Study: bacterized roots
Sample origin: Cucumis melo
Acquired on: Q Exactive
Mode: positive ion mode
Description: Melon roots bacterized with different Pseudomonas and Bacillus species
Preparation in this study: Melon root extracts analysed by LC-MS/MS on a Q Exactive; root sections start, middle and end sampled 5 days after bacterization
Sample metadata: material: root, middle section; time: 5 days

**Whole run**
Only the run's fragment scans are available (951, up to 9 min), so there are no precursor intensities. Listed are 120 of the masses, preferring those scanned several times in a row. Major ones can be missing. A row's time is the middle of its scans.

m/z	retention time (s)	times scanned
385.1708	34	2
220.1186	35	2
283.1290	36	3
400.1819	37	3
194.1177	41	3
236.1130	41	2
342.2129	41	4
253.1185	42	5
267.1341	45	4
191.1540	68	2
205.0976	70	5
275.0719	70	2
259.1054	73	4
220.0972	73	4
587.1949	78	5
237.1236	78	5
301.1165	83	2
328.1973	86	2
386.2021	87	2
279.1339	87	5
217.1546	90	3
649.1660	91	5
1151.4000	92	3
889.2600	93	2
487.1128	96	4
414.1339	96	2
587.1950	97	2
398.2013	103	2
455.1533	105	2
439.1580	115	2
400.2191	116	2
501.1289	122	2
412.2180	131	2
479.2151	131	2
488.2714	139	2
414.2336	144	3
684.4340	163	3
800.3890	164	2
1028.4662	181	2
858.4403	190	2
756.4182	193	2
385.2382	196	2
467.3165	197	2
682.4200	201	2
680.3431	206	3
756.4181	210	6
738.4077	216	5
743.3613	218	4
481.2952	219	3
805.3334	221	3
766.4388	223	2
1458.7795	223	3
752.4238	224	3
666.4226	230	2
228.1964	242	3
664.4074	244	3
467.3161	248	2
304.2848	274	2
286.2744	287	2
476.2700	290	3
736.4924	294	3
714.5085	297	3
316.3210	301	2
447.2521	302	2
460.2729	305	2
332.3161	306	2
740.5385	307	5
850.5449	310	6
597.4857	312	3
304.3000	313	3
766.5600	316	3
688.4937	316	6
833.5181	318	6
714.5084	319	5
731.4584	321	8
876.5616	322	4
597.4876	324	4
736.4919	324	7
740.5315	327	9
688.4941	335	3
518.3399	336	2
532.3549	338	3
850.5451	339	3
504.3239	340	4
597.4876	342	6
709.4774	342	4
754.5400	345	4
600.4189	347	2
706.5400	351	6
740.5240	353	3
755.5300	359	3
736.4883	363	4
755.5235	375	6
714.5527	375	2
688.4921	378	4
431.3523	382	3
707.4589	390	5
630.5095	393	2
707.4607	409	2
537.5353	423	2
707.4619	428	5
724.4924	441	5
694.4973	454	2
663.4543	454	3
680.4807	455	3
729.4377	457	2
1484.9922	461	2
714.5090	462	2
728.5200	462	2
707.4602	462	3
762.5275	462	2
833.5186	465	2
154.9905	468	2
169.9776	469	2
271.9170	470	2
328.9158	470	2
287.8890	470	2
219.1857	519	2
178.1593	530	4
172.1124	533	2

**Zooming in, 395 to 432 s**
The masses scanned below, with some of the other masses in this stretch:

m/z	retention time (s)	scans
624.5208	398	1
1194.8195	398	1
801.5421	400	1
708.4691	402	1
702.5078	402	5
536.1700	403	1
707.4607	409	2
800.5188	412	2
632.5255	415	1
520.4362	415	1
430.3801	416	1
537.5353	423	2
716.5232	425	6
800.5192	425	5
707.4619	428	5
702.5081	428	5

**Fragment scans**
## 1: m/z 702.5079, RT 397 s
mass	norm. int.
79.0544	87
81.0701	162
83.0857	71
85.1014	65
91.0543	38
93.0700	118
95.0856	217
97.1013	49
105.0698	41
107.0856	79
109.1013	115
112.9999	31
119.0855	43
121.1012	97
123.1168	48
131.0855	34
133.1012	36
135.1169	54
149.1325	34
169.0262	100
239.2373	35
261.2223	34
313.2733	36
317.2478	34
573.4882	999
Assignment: Ion formula C38H73NO8P+; adduct and structure open. (p = 0.99). Class: Glycerophospholipids.
Peak formulas, by exact mass: 79.0544 = C6H7+; 81.0701 = C6H9+; 83.0857 = C6H11+; 85.1014 = C6H13+; 93.0700 = C7H9+; 95.0856 = C7H11+; 97.1013 = C7H13+; 105.0698 = C8H9+; 107.0856 = C8H11+; 109.1013 = C8H13+; 119.0855 = C9H11+; 121.1012 = C9H13+; 123.1168 = C9H15+; 135.1169 = C10H15+; 169.0262 = C4H10O5P+; 573.4882 = C37H65O4+

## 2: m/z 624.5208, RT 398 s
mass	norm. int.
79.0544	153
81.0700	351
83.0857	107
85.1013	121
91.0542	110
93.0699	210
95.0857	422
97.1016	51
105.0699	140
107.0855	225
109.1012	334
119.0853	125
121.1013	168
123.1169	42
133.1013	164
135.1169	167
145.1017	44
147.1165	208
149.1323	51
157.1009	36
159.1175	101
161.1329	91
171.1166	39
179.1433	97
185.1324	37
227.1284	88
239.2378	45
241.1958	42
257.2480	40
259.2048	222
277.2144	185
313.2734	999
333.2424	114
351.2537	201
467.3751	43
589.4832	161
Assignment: Ion formula probably C37H70NO6+.
Peak formulas, by exact mass: 79.0544 = C6H7+; 81.0700 = C6H9+; 83.0857 = C6H11+; 85.1013 = C6H13+; 91.0542 = C7H7+; 93.0699 = C7H9+; 95.0857 = C7H11+; 97.1016 = C7H13+; 105.0699 = C8H9+; 107.0855 = C8H11+; 109.1012 = C8H13+; 119.0853 = C9H11+; 121.1013 = C9H13+; 123.1169 = C9H15+; 133.1013 = C10H13+; 135.1169 = C10H15+; 145.1017 = C11H13+; 147.1165 = C11H15+; 149.1323 = C11H17+; 159.1175 = C12H15+; 161.1329 = C12H17+; 179.1433 = C12H19O+; 227.1284 = C12H19O4+; 239.2378 = C16H31O+; 241.1958 = C18H25+; 257.2480 = C16H33O2+; 313.2734 = C19H37O3+; 333.2424 = C21H33O3+; 351.2537 = C21H35O4+; 467.3751 = C28H51O5+; 589.4832 = C37H65O5+

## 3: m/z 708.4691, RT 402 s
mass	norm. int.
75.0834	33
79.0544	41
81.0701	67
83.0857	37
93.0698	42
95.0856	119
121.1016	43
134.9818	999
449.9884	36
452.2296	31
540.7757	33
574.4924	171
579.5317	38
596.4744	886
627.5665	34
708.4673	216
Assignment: Ion formula probably C38H69NaO8P+. The selected precursor is its M+1 isotope peak. (p = 0.73)

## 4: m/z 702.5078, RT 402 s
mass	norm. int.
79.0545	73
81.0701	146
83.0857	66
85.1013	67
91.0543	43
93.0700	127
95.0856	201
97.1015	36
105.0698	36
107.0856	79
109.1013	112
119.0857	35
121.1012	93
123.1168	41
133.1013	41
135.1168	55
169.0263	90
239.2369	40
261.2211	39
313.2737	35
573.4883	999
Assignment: Ion formula C38H73NO8P+; adduct and structure open. (p = 0.99). Class: Glycerophospholipids.
Peak formulas, by exact mass: 79.0545 = C6H7+; 81.0701 = C6H9+; 83.0857 = C6H11+; 85.1013 = C6H13+; 91.0543 = C7H7+; 93.0700 = C7H9+; 95.0856 = C7H11+; 107.0856 = C8H11+; 109.1013 = C8H13+; 121.1012 = C9H13+; 123.1168 = C9H15+; 133.1013 = C10H13+; 135.1168 = C10H15+; 169.0263 = C4H10O5P+; 573.4883 = C37H65O4+

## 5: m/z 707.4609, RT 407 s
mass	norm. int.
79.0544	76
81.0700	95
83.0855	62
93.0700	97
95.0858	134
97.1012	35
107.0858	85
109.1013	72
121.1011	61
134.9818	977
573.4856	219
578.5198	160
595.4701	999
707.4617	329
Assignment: C38H69NaO8P+; most likely C38H69O8P as [M+Na]+. No structure assigned. (p = 0.94). Class: Glycerophospholipids.
Peak formulas, by exact mass: 79.0544 = C6H7+; 81.0700 = C6H9+; 83.0855 = C6H11+; 93.0700 = C7H9+; 95.0858 = C7H11+; 107.0858 = C8H11+; 109.1013 = C8H13+; 121.1011 = C9H13+; 134.9818 = CH5NaO4P+; 573.4856 = C35H66NaO4+; 707.4617 = C38H69NaO8P+ precursor

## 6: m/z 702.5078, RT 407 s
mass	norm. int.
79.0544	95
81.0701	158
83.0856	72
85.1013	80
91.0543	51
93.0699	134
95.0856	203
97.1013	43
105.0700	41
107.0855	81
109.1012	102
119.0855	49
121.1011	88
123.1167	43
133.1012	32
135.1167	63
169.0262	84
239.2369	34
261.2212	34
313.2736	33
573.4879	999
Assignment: Ion formula C38H73NO8P+; adduct and structure open. (p = 0.99). Class: Glycerophospholipids.
Peak formulas, by exact mass: 79.0544 = C6H7+; 81.0701 = C6H9+; 83.0856 = C6H11+; 85.1013 = C6H13+; 91.0543 = C7H7+; 93.0699 = C7H9+; 95.0856 = C7H11+; 97.1013 = C7H13+; 105.0700 = C8H9+; 107.0855 = C8H11+; 109.1012 = C8H13+; 119.0855 = C9H11+; 121.1011 = C9H13+; 123.1167 = C9H15+; 135.1167 = C10H15+; 169.0262 = C4H10O5P+; 573.4879 = C37H65O4+

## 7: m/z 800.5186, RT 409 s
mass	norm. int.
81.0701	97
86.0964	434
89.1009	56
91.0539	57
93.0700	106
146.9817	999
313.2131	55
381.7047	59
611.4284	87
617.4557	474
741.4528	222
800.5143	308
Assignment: C44H76NNaO8P+; most likely C44H76NO8P as [M+Na]+. No structure assigned. (p = 0.93). Class: Glycerophospholipids.
Peak formulas, by exact mass: 81.0701 = C6H9+; 86.0964 = C5H12N+; 91.0539 = C7H7+; 93.0700 = C7H9+; 146.9817 = C2H5NaO4P+; 800.5143 = C44H76NNaO8P+ precursor

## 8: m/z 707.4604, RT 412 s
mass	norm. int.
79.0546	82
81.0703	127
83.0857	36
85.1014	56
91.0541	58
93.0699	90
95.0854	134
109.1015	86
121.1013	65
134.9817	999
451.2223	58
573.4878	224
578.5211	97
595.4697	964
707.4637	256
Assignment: C38H69NaO8P+; most likely C38H69O8P as [M+Na]+. No structure assigned. (p = 0.94). Class: Glycerophospholipids.
Peak formulas, by exact mass: 79.0546 = C6H7+; 81.0703 = C6H9+; 85.1014 = C6H13+; 91.0541 = C7H7+; 93.0699 = C7H9+; 95.0854 = C7H11+; 109.1015 = C8H13+; 121.1013 = C9H13+; 134.9817 = CH5NaO4P+; 451.2223 = C22H37NaO6P+; 707.4637 = C38H69NaO8P+ precursor

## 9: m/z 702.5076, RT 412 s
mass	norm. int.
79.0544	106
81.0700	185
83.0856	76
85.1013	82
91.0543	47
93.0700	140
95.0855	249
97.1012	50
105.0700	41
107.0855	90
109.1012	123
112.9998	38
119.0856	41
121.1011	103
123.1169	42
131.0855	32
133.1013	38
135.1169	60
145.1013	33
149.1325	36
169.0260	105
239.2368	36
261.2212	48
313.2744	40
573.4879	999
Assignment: Ion formula C38H73NO8P+; adduct and structure open. (p = 0.99). Class: Glycerophospholipids.
Peak formulas, by exact mass: 79.0544 = C6H7+; 81.0700 = C6H9+; 83.0856 = C6H11+; 85.1013 = C6H13+; 91.0543 = C7H7+; 93.0700 = C7H9+; 95.0855 = C7H11+; 97.1012 = C7H13+; 105.0700 = C8H9+; 107.0855 = C8H11+; 109.1012 = C8H13+; 119.0856 = C9H11+; 121.1011 = C9H13+; 123.1169 = C9H15+; 135.1169 = C10H15+; 169.0260 = C4H10O5P+; 261.2212 = C18H29O+; 573.4879 = C37H65O4+

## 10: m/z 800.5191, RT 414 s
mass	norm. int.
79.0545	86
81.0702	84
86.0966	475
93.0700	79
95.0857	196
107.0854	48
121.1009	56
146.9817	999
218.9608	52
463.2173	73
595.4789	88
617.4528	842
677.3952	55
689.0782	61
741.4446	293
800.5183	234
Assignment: C44H76NNaO8P+; most likely C44H76NO8P as [M+Na]+. No structure assigned. (p = 0.95). Class: Glycerophospholipids.
Peak formulas, by exact mass: 79.0545 = C6H7+; 81.0702 = C6H9+; 86.0966 = C5H12N+; 93.0700 = C7H9+; 95.0857 = C7H11+; 107.0854 = C8H11+; 121.1009 = C9H13+; 146.9817 = C2H5NaO4P+; 800.5183 = C44H76NNaO8P+ precursor

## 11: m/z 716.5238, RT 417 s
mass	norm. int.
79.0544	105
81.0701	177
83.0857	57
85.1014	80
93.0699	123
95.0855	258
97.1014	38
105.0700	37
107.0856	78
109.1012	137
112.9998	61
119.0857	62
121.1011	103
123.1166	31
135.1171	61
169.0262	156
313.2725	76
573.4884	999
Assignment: Ion formula C39H75NO8P+; adduct and structure open. (p = 0.99). Class: Glycerophospholipids.
Peak formulas, by exact mass: 79.0544 = C6H7+; 81.0701 = C6H9+; 83.0857 = C6H11+; 85.1014 = C6H13+; 93.0699 = C7H9+; 95.0855 = C7H11+; 107.0856 = C8H11+; 109.1012 = C8H13+; 112.9998 = CH6O4P+; 119.0857 = C9H11+; 121.1011 = C9H13+; 135.1171 = C10H15+; 169.0262 = C4H10O5P+; 573.4884 = C37H65O4+

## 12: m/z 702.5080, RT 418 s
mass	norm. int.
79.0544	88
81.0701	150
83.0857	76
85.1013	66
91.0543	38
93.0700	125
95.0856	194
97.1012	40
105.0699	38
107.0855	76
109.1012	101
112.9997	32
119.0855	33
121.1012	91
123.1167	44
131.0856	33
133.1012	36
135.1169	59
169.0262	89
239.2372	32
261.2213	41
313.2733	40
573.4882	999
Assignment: Ion formula C38H73NO8P+; adduct and structure open. (p = 0.99). Class: Glycerophospholipids.
Peak formulas, by exact mass: 79.0544 = C6H7+; 81.0701 = C6H9+; 83.0857 = C6H11+; 85.1013 = C6H13+; 93.0700 = C7H9+; 95.0856 = C7H11+; 97.1012 = C7H13+; 107.0855 = C8H11+; 109.1012 = C8H13+; 121.1012 = C9H13+; 123.1167 = C9H15+; 135.1169 = C10H15+; 169.0262 = C4H10O5P+; 261.2213 = C18H29O+; 573.4882 = C37H65O4+

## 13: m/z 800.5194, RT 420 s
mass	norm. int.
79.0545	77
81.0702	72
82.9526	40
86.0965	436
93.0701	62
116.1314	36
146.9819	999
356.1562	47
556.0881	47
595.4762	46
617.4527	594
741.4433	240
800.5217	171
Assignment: C44H76NNaO8P+; most likely C44H76NO8P as [M+Na]+. No structure assigned. (p = 0.94). Class: Glycerophospholipids.
Peak formulas, by exact mass: 79.0545 = C6H7+; 81.0702 = C6H9+; 86.0965 = C5H12N+; 93.0701 = C7H9+; 146.9819 = C2H5NaO4P+; 800.5217 = C44H76NNaO8P+ precursor

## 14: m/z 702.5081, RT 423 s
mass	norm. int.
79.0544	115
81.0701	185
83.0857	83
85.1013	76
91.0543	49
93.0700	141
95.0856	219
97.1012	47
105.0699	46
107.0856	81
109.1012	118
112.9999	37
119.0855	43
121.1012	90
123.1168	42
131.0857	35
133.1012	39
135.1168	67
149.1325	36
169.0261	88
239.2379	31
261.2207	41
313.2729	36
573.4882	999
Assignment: Ion formula C38H73NO8P+; adduct and structure open. (p = 0.99). Class: Glycerophospholipids.
Peak formulas, by exact mass: 79.0544 = C6H7+; 81.0701 = C6H9+; 83.0857 = C6H11+; 85.1013 = C6H13+; 91.0543 = C7H7+; 93.0700 = C7H9+; 95.0856 = C7H11+; 97.1012 = C7H13+; 105.0699 = C8H9+; 107.0856 = C8H11+; 109.1012 = C8H13+; 119.0855 = C9H11+; 121.1012 = C9H13+; 123.1168 = C9H15+; 135.1168 = C10H15+; 169.0261 = C4H10O5P+; 261.2207 = C18H29O+; 573.4882 = C37H65O4+

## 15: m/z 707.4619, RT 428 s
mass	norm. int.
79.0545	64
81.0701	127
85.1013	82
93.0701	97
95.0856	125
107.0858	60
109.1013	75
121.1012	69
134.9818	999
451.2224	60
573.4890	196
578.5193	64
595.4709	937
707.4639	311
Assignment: C38H69NaO8P+; most likely C38H69O8P as [M+Na]+. No structure assigned. (p = 0.94). Class: Glycerophospholipids.
Peak formulas, by exact mass: 79.0545 = C6H7+; 81.0701 = C6H9+; 85.1013 = C6H13+; 93.0701 = C7H9+; 95.0856 = C7H11+; 107.0858 = C8H11+; 109.1013 = C8H13+; 121.1012 = C9H13+; 134.9818 = CH5NaO4P+; 451.2224 = C22H37NaO6P+; 573.4890 = C37H65O4+; 707.4639 = C38H69NaO8P+ precursor

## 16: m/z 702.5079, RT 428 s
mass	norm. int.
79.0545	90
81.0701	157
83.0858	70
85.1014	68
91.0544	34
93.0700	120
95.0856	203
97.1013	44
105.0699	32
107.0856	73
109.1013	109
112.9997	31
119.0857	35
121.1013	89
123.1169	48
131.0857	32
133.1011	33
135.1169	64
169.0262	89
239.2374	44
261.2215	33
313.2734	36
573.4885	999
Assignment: Ion formula C38H73NO8P+; adduct and structure open. (p = 0.99). Class: Glycerophospholipids.
Peak formulas, by exact mass: 79.0545 = C6H7+; 81.0701 = C6H9+; 83.0858 = C6H11+; 85.1014 = C6H13+; 93.0700 = C7H9+; 95.0856 = C7H11+; 97.1013 = C7H13+; 107.0856 = C8H11+; 109.1013 = C8H13+; 121.1013 = C9H13+; 123.1169 = C9H15+; 135.1169 = C10H15+; 169.0262 = C4H10O5P+; 239.2374 = C16H31O+; 573.4885 = C37H65O4+

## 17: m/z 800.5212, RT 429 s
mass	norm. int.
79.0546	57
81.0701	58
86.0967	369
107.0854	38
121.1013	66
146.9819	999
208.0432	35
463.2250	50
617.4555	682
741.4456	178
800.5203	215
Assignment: C44H76NNaO8P+; most likely C44H76NO8P as [M+Na]+. No structure assigned. (p = 0.94). Class: Glycerophospholipids.
Peak formulas, by exact mass: 79.0546 = C6H7+; 81.0701 = C6H9+; 86.0967 = C5H12N+; 121.1013 = C9H13+; 146.9819 = C2H5NaO4P+; 463.2250 = C25H36O6P+; 741.4456 = C41H67NaO8P+; 800.5203 = C44H76NNaO8P+ precursor

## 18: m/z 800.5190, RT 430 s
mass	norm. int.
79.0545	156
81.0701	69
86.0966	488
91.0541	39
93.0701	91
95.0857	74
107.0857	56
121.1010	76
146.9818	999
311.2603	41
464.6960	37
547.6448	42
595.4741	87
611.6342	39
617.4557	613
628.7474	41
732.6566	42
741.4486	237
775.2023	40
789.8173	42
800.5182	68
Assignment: C44H76NNaO8P+; most likely C44H76NO8P as [M+Na]+. No structure assigned. (p = 0.94). Class: Glycerophospholipids.
Peak formulas, by exact mass: 79.0545 = C6H7+; 81.0701 = C6H9+; 86.0966 = C5H12N+; 93.0701 = C7H9+; 95.0857 = C7H11+; 107.0857 = C8H11+; 121.1010 = C9H13+; 146.9818 = C2H5NaO4P+; 595.4741 = C39H63O4+; 741.4486 = C41H67NaO8P+; 800.5182 = C44H76NNaO8P+ precursor

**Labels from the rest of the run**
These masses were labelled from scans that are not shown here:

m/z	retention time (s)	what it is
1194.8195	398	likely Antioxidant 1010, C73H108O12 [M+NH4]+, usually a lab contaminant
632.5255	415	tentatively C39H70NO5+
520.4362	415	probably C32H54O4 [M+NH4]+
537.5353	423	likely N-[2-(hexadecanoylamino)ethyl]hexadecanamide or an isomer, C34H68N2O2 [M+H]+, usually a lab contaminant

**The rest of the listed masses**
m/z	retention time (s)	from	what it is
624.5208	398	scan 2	tentatively C37H70NO6+
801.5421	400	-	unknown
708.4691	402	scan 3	perhaps an isotope peak of C38H69NaO8P+
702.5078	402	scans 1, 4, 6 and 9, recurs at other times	C38H73NO8P+ (perhaps background, or a peak's tail)
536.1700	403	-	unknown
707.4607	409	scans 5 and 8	probably C38H69O8P [M+Na]+
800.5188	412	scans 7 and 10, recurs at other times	probably C44H76NO8P [M+Na]+ (perhaps background, or a peak's tail)
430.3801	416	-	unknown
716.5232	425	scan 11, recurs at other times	C39H75NO8P+ (perhaps background, or a peak's tail)
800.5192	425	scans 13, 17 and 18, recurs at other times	probably C44H76NO8P [M+Na]+ (perhaps background, or a peak's tail)
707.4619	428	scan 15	probably C38H69O8P [M+Na]+
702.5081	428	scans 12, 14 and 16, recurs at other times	C38H73NO8P+ (perhaps background, or a peak's tail)